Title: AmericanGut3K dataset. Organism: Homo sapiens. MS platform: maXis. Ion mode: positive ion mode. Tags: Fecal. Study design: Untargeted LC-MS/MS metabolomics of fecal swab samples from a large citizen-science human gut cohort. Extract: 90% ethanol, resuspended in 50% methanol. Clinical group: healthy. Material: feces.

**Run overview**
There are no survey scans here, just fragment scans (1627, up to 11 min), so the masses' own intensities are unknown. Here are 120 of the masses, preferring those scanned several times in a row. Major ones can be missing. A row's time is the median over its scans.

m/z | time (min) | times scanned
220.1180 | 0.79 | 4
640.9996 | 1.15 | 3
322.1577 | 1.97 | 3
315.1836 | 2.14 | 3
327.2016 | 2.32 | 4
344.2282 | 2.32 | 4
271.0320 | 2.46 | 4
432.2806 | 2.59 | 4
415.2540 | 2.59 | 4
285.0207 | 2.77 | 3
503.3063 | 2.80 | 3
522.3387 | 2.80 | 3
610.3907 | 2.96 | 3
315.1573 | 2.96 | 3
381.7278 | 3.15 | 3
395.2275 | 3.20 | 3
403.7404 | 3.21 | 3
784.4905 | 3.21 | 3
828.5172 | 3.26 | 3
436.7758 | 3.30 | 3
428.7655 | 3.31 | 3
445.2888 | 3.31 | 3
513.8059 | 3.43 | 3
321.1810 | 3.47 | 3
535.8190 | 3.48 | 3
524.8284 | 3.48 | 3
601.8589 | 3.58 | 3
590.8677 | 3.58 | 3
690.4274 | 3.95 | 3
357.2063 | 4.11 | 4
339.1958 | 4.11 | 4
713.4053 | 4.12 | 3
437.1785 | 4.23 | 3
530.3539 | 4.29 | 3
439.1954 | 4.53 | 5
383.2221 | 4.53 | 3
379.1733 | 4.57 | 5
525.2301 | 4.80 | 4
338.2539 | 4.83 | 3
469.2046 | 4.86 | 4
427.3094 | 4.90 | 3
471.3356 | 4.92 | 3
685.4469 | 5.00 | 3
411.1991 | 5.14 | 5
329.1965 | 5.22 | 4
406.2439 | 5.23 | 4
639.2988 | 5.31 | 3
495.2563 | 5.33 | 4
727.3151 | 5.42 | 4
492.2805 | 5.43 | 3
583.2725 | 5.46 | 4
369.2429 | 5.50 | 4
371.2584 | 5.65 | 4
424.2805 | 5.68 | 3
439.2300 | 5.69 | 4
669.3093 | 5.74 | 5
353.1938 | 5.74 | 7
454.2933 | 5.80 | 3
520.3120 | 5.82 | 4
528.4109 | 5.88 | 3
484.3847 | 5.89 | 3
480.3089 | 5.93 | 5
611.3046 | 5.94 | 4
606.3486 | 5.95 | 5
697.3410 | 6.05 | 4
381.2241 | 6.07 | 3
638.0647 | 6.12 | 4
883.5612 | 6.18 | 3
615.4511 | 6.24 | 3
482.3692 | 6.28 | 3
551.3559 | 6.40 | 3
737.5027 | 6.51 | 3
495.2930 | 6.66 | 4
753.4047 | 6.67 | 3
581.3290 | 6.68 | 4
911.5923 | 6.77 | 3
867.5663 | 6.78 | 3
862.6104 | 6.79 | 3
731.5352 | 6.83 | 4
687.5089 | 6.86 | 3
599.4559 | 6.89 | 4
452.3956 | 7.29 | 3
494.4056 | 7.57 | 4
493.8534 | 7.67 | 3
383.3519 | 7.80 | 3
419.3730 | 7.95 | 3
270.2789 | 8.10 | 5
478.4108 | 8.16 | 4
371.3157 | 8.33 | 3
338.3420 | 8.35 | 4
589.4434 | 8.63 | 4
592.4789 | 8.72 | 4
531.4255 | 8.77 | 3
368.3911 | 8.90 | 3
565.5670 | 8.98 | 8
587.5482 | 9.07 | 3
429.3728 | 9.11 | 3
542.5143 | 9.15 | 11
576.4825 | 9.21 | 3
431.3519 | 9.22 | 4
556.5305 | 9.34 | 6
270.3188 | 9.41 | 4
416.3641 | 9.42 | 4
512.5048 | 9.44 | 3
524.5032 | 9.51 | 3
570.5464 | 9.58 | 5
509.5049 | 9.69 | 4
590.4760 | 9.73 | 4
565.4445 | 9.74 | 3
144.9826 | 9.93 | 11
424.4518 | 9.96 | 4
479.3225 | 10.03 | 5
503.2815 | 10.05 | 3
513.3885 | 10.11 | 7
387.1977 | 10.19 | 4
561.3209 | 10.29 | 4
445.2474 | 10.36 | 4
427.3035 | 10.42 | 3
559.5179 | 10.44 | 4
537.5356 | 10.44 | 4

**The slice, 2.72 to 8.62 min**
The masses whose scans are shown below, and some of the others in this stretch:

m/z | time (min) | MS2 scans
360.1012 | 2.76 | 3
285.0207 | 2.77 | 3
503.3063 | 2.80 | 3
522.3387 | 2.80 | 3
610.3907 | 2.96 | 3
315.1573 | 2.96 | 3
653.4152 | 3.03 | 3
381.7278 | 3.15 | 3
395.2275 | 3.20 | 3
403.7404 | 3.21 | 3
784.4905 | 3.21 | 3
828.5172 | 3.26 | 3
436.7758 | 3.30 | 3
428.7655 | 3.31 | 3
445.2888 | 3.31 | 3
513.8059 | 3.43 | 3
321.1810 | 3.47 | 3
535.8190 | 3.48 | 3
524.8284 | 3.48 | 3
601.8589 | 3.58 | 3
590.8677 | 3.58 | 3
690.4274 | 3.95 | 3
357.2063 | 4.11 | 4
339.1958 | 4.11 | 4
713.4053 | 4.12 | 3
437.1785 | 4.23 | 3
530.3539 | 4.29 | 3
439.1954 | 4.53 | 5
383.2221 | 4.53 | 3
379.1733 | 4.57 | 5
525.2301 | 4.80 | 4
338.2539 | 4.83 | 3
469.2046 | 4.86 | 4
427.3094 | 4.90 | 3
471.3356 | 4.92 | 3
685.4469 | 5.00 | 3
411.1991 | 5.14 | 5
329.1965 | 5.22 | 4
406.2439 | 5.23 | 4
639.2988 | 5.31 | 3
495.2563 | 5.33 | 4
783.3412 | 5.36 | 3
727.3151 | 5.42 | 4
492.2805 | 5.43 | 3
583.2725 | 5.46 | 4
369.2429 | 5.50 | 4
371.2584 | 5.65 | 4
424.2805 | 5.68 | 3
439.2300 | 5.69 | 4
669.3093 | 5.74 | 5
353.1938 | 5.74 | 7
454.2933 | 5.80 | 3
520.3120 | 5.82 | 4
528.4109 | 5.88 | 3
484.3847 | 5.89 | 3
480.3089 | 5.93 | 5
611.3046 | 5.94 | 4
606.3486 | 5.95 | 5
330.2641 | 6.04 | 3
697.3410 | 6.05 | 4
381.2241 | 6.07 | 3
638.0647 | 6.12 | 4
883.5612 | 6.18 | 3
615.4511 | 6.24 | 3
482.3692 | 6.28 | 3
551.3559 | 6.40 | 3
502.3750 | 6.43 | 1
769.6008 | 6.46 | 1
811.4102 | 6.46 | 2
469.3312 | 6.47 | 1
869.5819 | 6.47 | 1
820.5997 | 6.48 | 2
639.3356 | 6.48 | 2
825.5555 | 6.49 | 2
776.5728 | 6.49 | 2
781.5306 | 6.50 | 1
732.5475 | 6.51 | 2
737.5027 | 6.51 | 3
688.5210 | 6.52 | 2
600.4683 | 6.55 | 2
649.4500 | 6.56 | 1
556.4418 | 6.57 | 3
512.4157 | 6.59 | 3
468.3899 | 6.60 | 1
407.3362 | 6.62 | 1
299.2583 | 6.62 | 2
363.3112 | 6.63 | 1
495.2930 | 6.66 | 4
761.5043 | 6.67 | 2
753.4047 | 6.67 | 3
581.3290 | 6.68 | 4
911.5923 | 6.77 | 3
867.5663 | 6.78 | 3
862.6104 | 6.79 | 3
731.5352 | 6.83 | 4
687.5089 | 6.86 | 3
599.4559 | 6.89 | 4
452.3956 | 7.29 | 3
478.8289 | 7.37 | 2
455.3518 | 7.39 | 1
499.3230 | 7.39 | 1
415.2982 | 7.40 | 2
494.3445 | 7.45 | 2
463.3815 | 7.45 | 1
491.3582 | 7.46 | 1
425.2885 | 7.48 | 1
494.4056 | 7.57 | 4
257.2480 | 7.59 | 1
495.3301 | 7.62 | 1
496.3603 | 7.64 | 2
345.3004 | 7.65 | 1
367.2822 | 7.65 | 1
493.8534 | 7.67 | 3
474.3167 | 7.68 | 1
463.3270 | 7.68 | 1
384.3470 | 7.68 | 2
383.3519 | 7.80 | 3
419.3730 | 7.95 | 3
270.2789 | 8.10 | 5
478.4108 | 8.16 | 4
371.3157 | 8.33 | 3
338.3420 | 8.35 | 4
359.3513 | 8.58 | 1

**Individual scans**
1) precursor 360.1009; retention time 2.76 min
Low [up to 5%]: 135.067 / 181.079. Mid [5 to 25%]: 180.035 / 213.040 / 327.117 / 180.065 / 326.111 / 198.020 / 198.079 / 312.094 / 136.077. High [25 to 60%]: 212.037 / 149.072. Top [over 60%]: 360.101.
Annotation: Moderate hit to Omeprazole sulfide 5-carboxylic acid, COc1ccc2[nH]c(SCc3ncc(C(=O)O)c(OC)c3C)nc2c1; C17H17N3O4S as [M+H]+. The formula is firmer than the structure.
Peak formulas, by exact mass:
  360.101 = C17H18N3O4S+ (precursor)
  326.111 = C17H16N3O4+
  212.037 = C9H10NO3S+
  181.079 = C9H13N2S+
  180.065 = C9H10NO3+
  180.035 = C8H8N2OS+•
  149.072 = C8H9N2O+
  135.067 = C8H9NO+•

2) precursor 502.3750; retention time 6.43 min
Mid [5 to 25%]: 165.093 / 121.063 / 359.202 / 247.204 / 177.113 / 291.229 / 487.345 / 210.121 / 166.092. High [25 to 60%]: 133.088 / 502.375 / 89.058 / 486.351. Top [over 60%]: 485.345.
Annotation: Ion formula probably C27H52NO7+. A better scan would help confirm this. (p = 0.82).
Peak formulas, by exact mass:
  502.375 = C27H52NO7+ (precursor)
  485.345 = C27H49O7+
  247.204 = C17H27O+

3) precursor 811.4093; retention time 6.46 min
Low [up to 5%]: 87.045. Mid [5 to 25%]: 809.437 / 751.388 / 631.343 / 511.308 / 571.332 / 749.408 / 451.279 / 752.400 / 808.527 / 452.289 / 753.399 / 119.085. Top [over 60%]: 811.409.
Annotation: Ion formula probably C39H64NaO16+. A better scan would help confirm this. (p = 0.79).
Peak formulas, by exact mass:
  811.409 = C39H64NaO16+ (precursor)
  752.400 = C39H60O14+•
  749.408 = C38H62NaO13+
  631.343 = C33H52NaO10+
  571.332 = C26H51O13+
  511.308 = C24H47O11+
  452.289 = C27H41NaO4+•
  451.279 = C27H40NaO4+
  119.085 = C9H11+
  87.045 = C4H7O2+

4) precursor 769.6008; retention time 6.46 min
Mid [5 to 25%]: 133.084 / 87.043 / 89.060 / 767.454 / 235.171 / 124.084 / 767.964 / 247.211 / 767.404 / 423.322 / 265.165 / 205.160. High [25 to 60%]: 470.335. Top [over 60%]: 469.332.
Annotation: Low-mass fragments fit 89.060 C4H9O2+, 87.043 C4H7O2+.

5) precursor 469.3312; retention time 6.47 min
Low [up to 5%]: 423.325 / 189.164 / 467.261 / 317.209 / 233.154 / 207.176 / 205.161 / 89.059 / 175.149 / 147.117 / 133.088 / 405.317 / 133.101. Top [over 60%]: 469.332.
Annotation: The ion is C30H45O4+. (p = 1.00).
Peak formulas, by exact mass:
  469.332 = C30H45O4+ (precursor)
  423.325 = C29H43O2+
  405.317 = C29H41O+
  317.209 = C20H29O3+
  233.154 = C15H21O2+
  189.164 = C14H21+
  147.117 = C11H15+

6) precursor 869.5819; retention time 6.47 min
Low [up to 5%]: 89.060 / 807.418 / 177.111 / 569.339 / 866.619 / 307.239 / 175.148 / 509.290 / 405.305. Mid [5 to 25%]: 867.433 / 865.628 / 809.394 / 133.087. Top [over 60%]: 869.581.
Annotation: Ion formula probably C42H86NaO16+. This ion alone may not settle the call.

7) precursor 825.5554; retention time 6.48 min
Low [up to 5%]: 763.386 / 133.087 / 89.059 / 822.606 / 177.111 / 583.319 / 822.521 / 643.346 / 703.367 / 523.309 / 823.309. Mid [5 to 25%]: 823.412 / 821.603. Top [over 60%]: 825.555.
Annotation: Ion formula probably C40H82NaO15+. This ion alone may not settle the call.

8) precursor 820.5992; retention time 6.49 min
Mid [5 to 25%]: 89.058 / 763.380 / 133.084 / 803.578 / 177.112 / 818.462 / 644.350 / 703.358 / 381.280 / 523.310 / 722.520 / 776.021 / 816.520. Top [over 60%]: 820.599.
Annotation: Ion formula probably C40H86NO15+. A better scan would help confirm this.

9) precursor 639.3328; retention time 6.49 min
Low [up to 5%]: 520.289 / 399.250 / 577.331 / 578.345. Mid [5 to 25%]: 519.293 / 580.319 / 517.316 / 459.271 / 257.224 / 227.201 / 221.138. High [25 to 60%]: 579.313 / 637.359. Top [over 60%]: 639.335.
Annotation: Ion formula probably C31H52NaO12+. A better scan would help confirm this. (p = 0.78).
Peak formulas, by exact mass:
  639.335 = C31H52NaO12+ (precursor)
  579.313 = C29H48NaO10+
  578.345 = C30H51NaO9+•
  577.331 = C30H50NaO9+
  520.289 = C25H44O11+•
  517.316 = C30H45O7+
  459.271 = C25H40NaO6+
  399.250 = C23H36NaO4+
  227.201 = C14H27O2+
  221.138 = C10H21O5+

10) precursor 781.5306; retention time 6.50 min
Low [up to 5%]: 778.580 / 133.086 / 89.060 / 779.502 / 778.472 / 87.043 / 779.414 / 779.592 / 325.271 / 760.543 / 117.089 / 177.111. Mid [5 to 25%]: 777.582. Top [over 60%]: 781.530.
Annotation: Ion formula probably C38H78NaO14+. This ion alone may not settle the call.

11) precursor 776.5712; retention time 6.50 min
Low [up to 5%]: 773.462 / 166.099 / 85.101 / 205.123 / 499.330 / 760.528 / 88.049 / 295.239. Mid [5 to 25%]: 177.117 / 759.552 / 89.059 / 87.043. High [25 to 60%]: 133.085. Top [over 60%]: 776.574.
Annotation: C38H82NO14+; most likely C38H78O14 as [M+NH4]+. No structure assigned. A better scan would help confirm this. (p = 0.70).
Chance of each structure for C38H78O14 [M+NH4]+:
  CCCCCCCCCCCCOCCOCCOCCOCCOCCOCCOCCOCCOCCOCCOCCOCCOCCO: 0.24
  other: 0.76
Peak formulas, by exact mass:
  776.574 = C38H82NO14+ (precursor)
  205.123 = C13H17O2+
  166.099 = C10H14O2+•
  89.059 = C4H9O2+
  87.043 = C4H7O2+
  85.101 = C6H13+

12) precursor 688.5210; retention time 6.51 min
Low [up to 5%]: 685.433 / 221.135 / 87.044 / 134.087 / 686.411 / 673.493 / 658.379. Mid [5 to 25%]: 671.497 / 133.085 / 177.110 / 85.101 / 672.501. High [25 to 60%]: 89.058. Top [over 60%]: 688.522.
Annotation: The ion is C34H74NO12+. A better scan would help confirm this.

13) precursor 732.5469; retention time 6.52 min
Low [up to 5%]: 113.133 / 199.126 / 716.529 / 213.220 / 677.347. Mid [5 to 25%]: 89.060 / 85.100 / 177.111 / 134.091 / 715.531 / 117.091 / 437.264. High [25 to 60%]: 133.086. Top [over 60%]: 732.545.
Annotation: C36H78NO13+; most likely C36H74O13 as [M+NH4]+. No structure assigned.

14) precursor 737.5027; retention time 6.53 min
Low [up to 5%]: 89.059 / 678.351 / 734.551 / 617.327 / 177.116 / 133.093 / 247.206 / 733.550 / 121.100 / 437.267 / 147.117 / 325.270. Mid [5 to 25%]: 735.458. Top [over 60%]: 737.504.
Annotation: Elutes with scan 13, and the two masses fit one molecule, C36H74O13, as [M+NH4]+ there and [M+Na]+ here. So this ion is probably C36H74NaO13+.

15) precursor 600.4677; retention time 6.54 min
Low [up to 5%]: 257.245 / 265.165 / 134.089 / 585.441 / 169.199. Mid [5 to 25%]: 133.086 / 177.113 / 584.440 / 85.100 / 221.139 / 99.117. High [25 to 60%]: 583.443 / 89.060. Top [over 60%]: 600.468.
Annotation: [M+NH4]+ of C30H62O10; a weak lead is Polidocanol, CCCCCCCCCCCCOCCOCCOCCOCCOCCOCCOCCOCCOCCO or something close to it. A better scan would help confirm this. (p = 0.57).
Peak formulas, by exact mass:
  600.468 = C30H66NO10+ (precursor)
  583.443 = C30H63O10+
  265.165 = C12H25O6+
  221.139 = C10H21O5+
  99.117 = C7H15+
  89.060 = C4H9O2+

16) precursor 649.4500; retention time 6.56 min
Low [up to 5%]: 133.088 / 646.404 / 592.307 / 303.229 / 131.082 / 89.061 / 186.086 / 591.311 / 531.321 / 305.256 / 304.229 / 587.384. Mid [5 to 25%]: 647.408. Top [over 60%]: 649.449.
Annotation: Ion formula probably C32H66NaO11+. A better scan would help confirm this.

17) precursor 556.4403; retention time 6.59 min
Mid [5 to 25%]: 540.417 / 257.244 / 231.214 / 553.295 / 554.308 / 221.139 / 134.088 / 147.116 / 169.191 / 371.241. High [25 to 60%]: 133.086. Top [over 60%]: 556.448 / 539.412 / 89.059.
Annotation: Mass differences fit NH3 to 539.412. Low-mass fragments fit 147.116 C11H15+, 89.059 C4H9O2+. Possible markers: 89.059 (polyethylene glycol unit).

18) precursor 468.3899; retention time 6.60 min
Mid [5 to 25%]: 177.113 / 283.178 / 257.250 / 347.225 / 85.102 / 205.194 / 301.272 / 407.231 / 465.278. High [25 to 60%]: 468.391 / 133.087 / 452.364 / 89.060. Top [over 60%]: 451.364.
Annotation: C24H54NO7+; most likely C24H50O7 as [M+NH4]+. No structure assigned. A better scan would help confirm this. (p = 0.70).
Chance of each structure for C24H50O7 [M+NH4]+:
  Hexaethylene glycol monododecyl ether, CCCCCCCCCCCCOCCOCCOCCOCCOCCOCCO: 0.27
  other: 0.73
Peak formulas, by exact mass:
  468.391 = C24H54NO7+ (precursor)
  451.364 = C24H51O7+
  205.194 = C15H25+

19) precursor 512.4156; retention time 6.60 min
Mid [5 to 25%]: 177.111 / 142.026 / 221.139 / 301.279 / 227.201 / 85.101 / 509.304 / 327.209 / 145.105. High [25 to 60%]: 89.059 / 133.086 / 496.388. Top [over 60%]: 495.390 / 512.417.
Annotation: Ion formula probably C26H58NO8+. (p = 0.58).
Chance of each structure for C26H54O8 [M+NH4]+:
  Dodecylheptaglycol, CCCCCCCCCCCCOCCOCCOCCOCCOCCOCCOCCO: 0.29
  other: 0.71
Peak formulas, by exact mass:
  512.417 = C26H58NO8+ (precursor)
  495.390 = C26H55O8+
  227.201 = C14H27O2+
  221.139 = C10H21O5+
  142.026 = C6H6O4+•
  89.059 = C4H9O2+
  85.101 = C6H13+

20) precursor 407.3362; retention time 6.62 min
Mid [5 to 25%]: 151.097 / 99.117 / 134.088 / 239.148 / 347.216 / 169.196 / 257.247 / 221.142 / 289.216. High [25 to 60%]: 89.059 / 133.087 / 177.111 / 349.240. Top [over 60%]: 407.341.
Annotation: Low-mass fragments fit 99.117 C7H15+, 89.059 C4H9O2+. Possible markers: 89.059 (polyethylene glycol unit).

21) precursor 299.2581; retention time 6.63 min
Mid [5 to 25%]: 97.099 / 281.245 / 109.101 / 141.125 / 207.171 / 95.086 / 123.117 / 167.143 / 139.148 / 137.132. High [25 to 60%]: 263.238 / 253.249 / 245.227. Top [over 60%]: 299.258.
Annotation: The ion is C18H35O3+. A better scan would help confirm this.

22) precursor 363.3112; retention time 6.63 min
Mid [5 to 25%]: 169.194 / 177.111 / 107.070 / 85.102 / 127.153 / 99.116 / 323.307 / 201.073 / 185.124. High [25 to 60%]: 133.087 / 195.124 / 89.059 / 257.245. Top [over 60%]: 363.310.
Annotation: The ion is C20H43O5+. A better scan would help confirm this.

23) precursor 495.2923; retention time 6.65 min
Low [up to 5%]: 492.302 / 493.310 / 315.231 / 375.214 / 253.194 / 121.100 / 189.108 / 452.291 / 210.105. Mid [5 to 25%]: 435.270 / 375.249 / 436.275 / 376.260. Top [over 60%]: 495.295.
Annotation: Ion formula probably C25H44NaO8+. (p = 0.60).
Peak formulas, by exact mass:
  495.295 = C25H44NaO8+ (precursor)
  435.270 = C23H40NaO6+
  376.260 = C23H36O4+•
  375.249 = C21H36NaO4+
  253.194 = C19H25+
  121.100 = C9H13+

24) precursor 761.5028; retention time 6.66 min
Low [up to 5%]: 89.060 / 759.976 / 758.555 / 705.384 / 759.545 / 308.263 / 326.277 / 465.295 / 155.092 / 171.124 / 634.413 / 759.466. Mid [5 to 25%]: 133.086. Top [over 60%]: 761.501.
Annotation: Ion formula probably C40H73O13+. A better scan would help confirm this.

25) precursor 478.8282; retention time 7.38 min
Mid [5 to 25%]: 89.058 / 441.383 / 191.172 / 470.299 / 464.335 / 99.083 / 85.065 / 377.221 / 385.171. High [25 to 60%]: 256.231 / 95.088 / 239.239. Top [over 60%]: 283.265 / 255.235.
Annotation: Low-mass fragments fit 85.065 C5H9O+.

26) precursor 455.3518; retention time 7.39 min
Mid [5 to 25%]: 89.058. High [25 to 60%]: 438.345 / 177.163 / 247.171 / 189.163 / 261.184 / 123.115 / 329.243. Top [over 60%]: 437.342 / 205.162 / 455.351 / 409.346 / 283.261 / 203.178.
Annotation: The ion is C30H47O3+. (p = 1.00). Class: Prenol lipids.
Chance of each structure:
  Hederagenin, CC1(C)CCC2(C(=O)O)CCC3(C)C(=CCC4C5(C)CCC(O)C(C)(CO)C5CCC43C)C2C1 as [M+H-H2O]+: 0.10
  oleanonic acid, CC1(C)CCC2(C(=O)O)CCC3(C)C(=CCC4C5(C)CCC(=O)C(C)(C)C5CCC43C)C2C1 as [M+H]+: 0.09
  Abruslactone A, CC12CC(OC1=O)C1(C)CCC3(C)C(=CCC4C5(C)CCC(O)C(C)(C)C5CCC43C)C1C2 as [M+H]+: 0.03
  other: 0.78
Peak formulas, by exact mass:
  455.351 = C30H47O3+ (precursor)
  437.342 = C30H45O2+
  409.346 = C29H45O+
  283.261 = C18H35O2+
  261.184 = C17H25O2+
  203.178 = C15H23+
  189.163 = C14H21+
  177.163 = C13H21+

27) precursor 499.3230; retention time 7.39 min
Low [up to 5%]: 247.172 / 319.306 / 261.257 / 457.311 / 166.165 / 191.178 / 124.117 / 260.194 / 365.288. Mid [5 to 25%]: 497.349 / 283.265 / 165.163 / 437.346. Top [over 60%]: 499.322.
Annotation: Mass differences fit C2H2O to 457.311. Low-mass fragments fit 165.163 C12H21+.

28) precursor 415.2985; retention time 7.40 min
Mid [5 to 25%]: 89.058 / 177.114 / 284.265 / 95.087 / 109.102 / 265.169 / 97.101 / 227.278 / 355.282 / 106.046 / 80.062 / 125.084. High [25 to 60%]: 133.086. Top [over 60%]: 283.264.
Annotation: Low-mass fragments fit 97.101 C7H13+.

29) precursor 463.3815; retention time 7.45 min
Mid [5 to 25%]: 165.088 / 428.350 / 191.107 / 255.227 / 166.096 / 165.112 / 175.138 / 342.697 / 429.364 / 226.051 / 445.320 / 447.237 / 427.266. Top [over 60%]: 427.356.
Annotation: The ion is C29H51O4+. A better scan would help confirm this. (p = 0.93).
Chance of each structure for C29H50O4 [M+H]+:
  Alpha-Tocospiro A, CC(=O)C1(O)C(C)=C(C)C(=O)C12CCC(C)(CCCC(C)CCCC(C)CCCC(C)C)O2: 0.11
  CC1=C(C)C(=O)C(CCC(C)(O)CCCC(C)CCCC(C)CCCC(C)(C)O)=C(C)C1=O: 0.03
  other: 0.86
Peak formulas, by exact mass:
  427.356 = C29H47O2+
  191.107 = C12H15O2+
  165.112 = C7H17O4+

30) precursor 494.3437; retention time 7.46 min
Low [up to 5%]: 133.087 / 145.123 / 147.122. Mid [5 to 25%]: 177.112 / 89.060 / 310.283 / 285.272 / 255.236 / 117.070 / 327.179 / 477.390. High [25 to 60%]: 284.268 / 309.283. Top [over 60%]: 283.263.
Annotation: Low-mass fragments fit 117.070 C9H9+, 89.060 C4H9O2+. Possible markers: 89.060 (polyethylene glycol unit).

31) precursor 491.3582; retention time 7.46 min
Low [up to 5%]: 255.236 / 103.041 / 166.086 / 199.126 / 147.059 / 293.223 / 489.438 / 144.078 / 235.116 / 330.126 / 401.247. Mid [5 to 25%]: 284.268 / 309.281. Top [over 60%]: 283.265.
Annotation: The ion is C26H51O8+. A better scan would help confirm this.

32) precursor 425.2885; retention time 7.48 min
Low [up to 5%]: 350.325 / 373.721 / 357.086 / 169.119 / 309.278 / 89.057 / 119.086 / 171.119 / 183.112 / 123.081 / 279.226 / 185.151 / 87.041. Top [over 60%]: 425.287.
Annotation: Ion formula probably C22H42NaO6+. A better scan would help confirm this.

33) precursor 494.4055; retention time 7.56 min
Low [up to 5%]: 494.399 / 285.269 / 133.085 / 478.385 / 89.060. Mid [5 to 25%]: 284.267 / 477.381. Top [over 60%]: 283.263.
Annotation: The ion is C26H56NO7+. Much of the strong signal is not assigned to this ion.

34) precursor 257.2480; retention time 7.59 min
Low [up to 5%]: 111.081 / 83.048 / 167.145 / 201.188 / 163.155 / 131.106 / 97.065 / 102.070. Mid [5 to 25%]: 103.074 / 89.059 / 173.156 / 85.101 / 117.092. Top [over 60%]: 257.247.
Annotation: The ion is C16H33O2+.

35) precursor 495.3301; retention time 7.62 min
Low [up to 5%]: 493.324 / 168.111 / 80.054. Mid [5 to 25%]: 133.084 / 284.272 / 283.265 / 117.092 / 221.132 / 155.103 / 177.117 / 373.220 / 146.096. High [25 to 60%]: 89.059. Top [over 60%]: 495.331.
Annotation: Ion formula probably C28H47O7+. A better scan would help confirm this.

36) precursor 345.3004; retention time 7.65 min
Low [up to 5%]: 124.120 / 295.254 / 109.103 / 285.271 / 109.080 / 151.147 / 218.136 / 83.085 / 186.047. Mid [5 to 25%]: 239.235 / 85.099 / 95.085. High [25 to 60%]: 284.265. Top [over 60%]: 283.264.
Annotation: [M+H]+ of C20H40O4; a weak lead is 2-(2-hydroxyethoxy)ethyl hexadecanoate, CCCCCCCCCCCCCCCC(=O)OCCOCCO or something close to it. A better scan would help confirm this. (p = 0.62).
Peak formulas, by exact mass:
  283.264 = C18H35O2+
  239.235 = C16H31O+
  95.085 = C7H11+

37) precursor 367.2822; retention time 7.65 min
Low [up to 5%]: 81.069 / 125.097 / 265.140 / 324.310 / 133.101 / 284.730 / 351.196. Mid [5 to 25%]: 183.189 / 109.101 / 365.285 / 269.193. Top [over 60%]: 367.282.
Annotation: Comes out with scan 36, and the two masses fit one molecule, C20H40O4, as [M+H]+ there and [M+Na]+ here. That would make the ion C20H40NaO4+.

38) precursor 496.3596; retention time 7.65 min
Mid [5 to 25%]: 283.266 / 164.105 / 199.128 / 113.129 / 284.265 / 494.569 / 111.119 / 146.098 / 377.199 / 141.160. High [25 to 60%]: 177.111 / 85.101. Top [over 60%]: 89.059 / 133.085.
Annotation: Ion formula probably C28H50NO6+. A better scan would help confirm this.

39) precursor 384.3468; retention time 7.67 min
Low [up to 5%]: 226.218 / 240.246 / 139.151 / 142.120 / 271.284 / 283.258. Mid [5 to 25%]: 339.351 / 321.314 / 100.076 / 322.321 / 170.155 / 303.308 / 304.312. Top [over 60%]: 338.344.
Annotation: The ion is C23H46NO3+. A better scan would help confirm this.

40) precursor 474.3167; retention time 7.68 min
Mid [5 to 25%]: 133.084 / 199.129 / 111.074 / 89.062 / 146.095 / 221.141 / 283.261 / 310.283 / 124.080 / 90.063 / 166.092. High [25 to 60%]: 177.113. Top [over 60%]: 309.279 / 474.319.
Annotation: Unassigned.

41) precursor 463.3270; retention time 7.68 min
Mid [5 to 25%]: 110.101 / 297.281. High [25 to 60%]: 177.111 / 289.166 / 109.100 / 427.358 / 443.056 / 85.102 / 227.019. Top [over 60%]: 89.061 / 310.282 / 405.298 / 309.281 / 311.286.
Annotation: Low-mass fragments fit 109.100 C8H13+, 89.061 C4H9O2+. Possible markers: 89.061 (polyethylene glycol unit).

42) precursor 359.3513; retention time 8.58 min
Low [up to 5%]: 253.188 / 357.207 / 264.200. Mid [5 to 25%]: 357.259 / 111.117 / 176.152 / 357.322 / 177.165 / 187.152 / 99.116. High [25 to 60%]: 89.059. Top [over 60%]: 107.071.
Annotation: C22H47O3+; most likely C22H46O3 as [M+H]+. No structure assigned. (p = 0.94).
Chance of each structure for C22H46O3 [M+H]+:
  2-(2-octadecoxyethoxy)ethanol, CCCCCCCCCCCCCCCCCCOCCOCCO: 0.49
  2-[2-(16-methylheptadecoxy)ethoxy]ethanol, CC(C)CCCCCCCCCCCCCCCOCCOCCO: 0.05
  other: 0.46
Peak formulas, by exact mass:
  111.117 = C8H15+
  107.071 = C4H11O3+
  99.116 = C7H15+

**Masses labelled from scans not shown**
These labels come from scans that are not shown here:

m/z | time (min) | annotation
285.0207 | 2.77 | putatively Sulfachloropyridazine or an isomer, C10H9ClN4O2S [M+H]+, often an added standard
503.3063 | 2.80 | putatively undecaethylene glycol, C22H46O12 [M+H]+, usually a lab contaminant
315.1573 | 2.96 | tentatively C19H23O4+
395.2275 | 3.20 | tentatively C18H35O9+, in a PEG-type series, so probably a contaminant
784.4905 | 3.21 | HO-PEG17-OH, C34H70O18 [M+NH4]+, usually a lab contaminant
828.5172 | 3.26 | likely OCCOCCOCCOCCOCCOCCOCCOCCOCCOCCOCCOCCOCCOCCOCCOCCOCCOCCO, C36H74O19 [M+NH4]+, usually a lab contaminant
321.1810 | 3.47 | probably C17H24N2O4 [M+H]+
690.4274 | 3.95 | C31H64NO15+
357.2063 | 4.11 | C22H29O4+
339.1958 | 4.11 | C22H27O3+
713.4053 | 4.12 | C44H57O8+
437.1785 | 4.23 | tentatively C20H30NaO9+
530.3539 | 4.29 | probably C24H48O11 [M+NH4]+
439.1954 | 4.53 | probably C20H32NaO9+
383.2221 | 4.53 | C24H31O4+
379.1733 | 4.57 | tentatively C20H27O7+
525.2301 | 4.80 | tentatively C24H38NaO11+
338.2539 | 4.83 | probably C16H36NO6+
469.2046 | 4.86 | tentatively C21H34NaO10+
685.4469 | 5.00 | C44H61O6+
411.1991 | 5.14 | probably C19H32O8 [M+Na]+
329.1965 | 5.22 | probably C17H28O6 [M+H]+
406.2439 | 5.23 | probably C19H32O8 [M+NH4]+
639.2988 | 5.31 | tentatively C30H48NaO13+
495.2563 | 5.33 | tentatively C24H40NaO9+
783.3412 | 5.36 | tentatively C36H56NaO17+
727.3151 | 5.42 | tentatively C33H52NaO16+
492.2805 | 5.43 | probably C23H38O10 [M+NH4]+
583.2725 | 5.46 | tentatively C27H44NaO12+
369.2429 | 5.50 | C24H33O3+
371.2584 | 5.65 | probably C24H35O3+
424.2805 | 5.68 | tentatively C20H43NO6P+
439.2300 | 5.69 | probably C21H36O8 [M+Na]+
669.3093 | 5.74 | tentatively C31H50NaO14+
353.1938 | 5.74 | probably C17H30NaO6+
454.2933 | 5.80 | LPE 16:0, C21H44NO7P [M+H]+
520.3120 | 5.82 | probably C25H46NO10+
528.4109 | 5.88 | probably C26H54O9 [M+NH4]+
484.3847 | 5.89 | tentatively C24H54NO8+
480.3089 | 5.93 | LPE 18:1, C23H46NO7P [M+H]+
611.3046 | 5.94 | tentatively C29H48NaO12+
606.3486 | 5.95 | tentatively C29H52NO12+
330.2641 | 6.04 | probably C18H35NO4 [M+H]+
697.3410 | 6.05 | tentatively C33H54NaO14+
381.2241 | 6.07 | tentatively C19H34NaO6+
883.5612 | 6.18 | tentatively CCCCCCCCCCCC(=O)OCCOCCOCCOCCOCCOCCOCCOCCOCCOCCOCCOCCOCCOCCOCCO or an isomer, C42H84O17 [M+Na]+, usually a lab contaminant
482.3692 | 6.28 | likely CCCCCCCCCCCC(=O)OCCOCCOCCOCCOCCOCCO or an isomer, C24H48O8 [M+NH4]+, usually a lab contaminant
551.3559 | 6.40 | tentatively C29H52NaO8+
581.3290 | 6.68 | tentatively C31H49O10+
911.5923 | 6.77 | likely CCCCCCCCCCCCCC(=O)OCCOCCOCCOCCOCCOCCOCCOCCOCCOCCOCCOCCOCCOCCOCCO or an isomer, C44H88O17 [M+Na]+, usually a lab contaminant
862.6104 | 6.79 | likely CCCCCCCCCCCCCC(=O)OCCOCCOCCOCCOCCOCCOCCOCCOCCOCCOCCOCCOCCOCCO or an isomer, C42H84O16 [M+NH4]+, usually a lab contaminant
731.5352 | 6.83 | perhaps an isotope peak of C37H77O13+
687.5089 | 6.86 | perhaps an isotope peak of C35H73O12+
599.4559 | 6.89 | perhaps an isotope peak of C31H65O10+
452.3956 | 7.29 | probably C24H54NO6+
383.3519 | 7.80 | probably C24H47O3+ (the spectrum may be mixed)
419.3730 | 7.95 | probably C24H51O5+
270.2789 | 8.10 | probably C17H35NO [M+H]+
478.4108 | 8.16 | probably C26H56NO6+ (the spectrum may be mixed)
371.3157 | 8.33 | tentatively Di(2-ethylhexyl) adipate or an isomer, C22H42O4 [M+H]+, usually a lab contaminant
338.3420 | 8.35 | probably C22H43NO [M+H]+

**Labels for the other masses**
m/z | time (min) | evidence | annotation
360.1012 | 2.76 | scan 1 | tentatively Omeprazole sulfide 5-carboxylic acid or an isomer, C17H17N3O4S [M+H]+
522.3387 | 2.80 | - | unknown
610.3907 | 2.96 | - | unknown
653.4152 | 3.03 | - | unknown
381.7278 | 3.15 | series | probably an ethoxylated polymer, in a series 44.026 Da apart in neutral mass
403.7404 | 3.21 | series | probably an ethoxylated polymer, in a series 44.026 Da apart in neutral mass
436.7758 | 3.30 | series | probably an ethoxylated polymer, in a series 44.026 Da apart in neutral mass
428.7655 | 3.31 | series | probably an ethoxylated polymer, in a series 44.026 Da apart in neutral mass
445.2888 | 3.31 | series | probably an ethoxylated polymer, in a series 44.026 Da apart in neutral mass
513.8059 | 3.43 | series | probably an ethoxylated polymer, in a series 44.026 Da apart in neutral mass
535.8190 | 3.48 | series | probably an ethoxylated polymer, in a series 44.026 Da apart in neutral mass
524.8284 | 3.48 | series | probably an ethoxylated polymer, in a series 44.026 Da apart in neutral mass
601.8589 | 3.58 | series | probably an ethoxylated polymer, in a series 44.026 Da apart in neutral mass
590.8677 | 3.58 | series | probably an ethoxylated polymer, in a series 44.026 Da apart in neutral mass
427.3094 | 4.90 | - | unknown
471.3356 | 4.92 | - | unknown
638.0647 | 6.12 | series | probably an ethoxylated polymer, in a series 44.026 Da apart in neutral mass
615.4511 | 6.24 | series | probably an ethoxylated polymer, in a series 44.026 Da apart in neutral mass
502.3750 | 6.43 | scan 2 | tentatively C27H52NO7+, in a PEG-type series, so probably a contaminant
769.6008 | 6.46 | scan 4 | unknown
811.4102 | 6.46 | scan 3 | tentatively C39H64NaO16+
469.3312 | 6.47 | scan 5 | C30H45O4+
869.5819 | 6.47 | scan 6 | tentatively C42H86NaO16+
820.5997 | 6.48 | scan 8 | tentatively C40H86NO15+, in a PEG-type series, so probably a contaminant
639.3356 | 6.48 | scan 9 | tentatively C31H52NaO12+
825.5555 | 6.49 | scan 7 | tentatively C40H82NaO15+
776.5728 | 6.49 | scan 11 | probably C38H78O14 [M+NH4]+, in a PEG-type series, so probably a contaminant
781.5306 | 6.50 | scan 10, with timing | probably [M+Na]+ of the molecule that gives 776.5728 (C38H78O14), in a PEG-type series, so probably a contaminant
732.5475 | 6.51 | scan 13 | probably C36H74O13 [M+NH4]+, in a PEG-type series, so probably a contaminant
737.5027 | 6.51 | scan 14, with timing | probably [M+Na]+ of the molecule that gives 732.5475 (C36H74O13), in a PEG-type series, so probably a contaminant
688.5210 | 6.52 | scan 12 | probably C34H74NO12+, in a PEG-type series, so probably a contaminant
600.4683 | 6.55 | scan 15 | tentatively Polidocanol or an isomer, C30H62O10 [M+NH4]+, usually a lab contaminant
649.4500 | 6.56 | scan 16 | tentatively C32H66NaO11+
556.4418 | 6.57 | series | probably an ethoxylated polymer, in a series 44.026 Da apart in neutral mass
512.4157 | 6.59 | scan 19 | tentatively C26H58NO8+, in a PEG-type series, so probably a contaminant
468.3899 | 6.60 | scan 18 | probably C24H50O7 [M+NH4]+, in a PEG-type series, so probably a contaminant
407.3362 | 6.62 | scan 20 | unknown
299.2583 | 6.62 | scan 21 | probably C18H35O3+
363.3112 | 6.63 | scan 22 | probably C20H43O5+
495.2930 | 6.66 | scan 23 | tentatively C25H44NaO8+
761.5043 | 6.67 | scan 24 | tentatively C40H73O13+
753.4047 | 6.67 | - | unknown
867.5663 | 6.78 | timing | probably [M+Na]+ of the molecule that gives 862.6104 (C42H84O16), usually a lab contaminant
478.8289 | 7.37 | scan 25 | unknown
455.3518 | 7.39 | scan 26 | C30H47O3+
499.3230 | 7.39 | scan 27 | unknown
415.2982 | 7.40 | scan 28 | unknown
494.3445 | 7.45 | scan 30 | unknown
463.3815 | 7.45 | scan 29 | probably C29H51O4+
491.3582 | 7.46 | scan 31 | probably C26H51O8+
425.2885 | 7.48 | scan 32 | tentatively C22H42NaO6+
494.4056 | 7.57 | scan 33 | probably C26H56NO7+ (the spectrum may be mixed)
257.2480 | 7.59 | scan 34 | probably C16H33O2+
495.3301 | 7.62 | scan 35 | tentatively C28H47O7+
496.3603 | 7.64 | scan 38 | tentatively C28H50NO6+
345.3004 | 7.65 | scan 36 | tentatively 2-(2-hydroxyethoxy)ethyl hexadecanoate or an isomer, C20H40O4 [M+H]+, usually a lab contaminant
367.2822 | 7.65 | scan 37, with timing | probably [M+Na]+ of the molecule that gives 345.3004 (tentatively 2-(2-hydroxyethoxy)ethyl hexadecanoate or an isomer), usually a lab contaminant
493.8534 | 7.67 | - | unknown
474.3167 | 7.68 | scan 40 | unknown
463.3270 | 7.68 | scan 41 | unknown
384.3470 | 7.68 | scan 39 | probably C23H46NO3+
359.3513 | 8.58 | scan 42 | probably C22H46O3 [M+H]+

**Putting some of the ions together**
- At 6.49 min, 2 masses probably come from one molecule, C38H78O14, in a PEG-type series, so probably a contaminant: 776.5728 [M+NH4]+ and 781.5306 [M+Na]+.
- At 6.51 min, 2 masses probably come from one molecule, C36H74O13, in a PEG-type series, so probably a contaminant: 732.5475 [M+NH4]+ and 737.5027 [M+Na]+.
- At 6.79 min, 2 masses probably come from one molecule, likely CCCCCCCCCCCCCC(=O)OCCOCCOCCOCCOCCOCCOCCOCCOCCOCCOCCOCCOCCOCCO or an isomer (C42H84O16), usually a lab contaminant: 862.6104 [M+NH4]+ and 867.5663 [M+Na]+.
- At 7.65 min, 2 masses probably come from one molecule, tentatively 2-(2-hydroxyethoxy)ethyl hexadecanoate or an isomer (C20H40O4), usually a lab contaminant: 345.3004 [M+H]+ and 367.2822 [M+Na]+.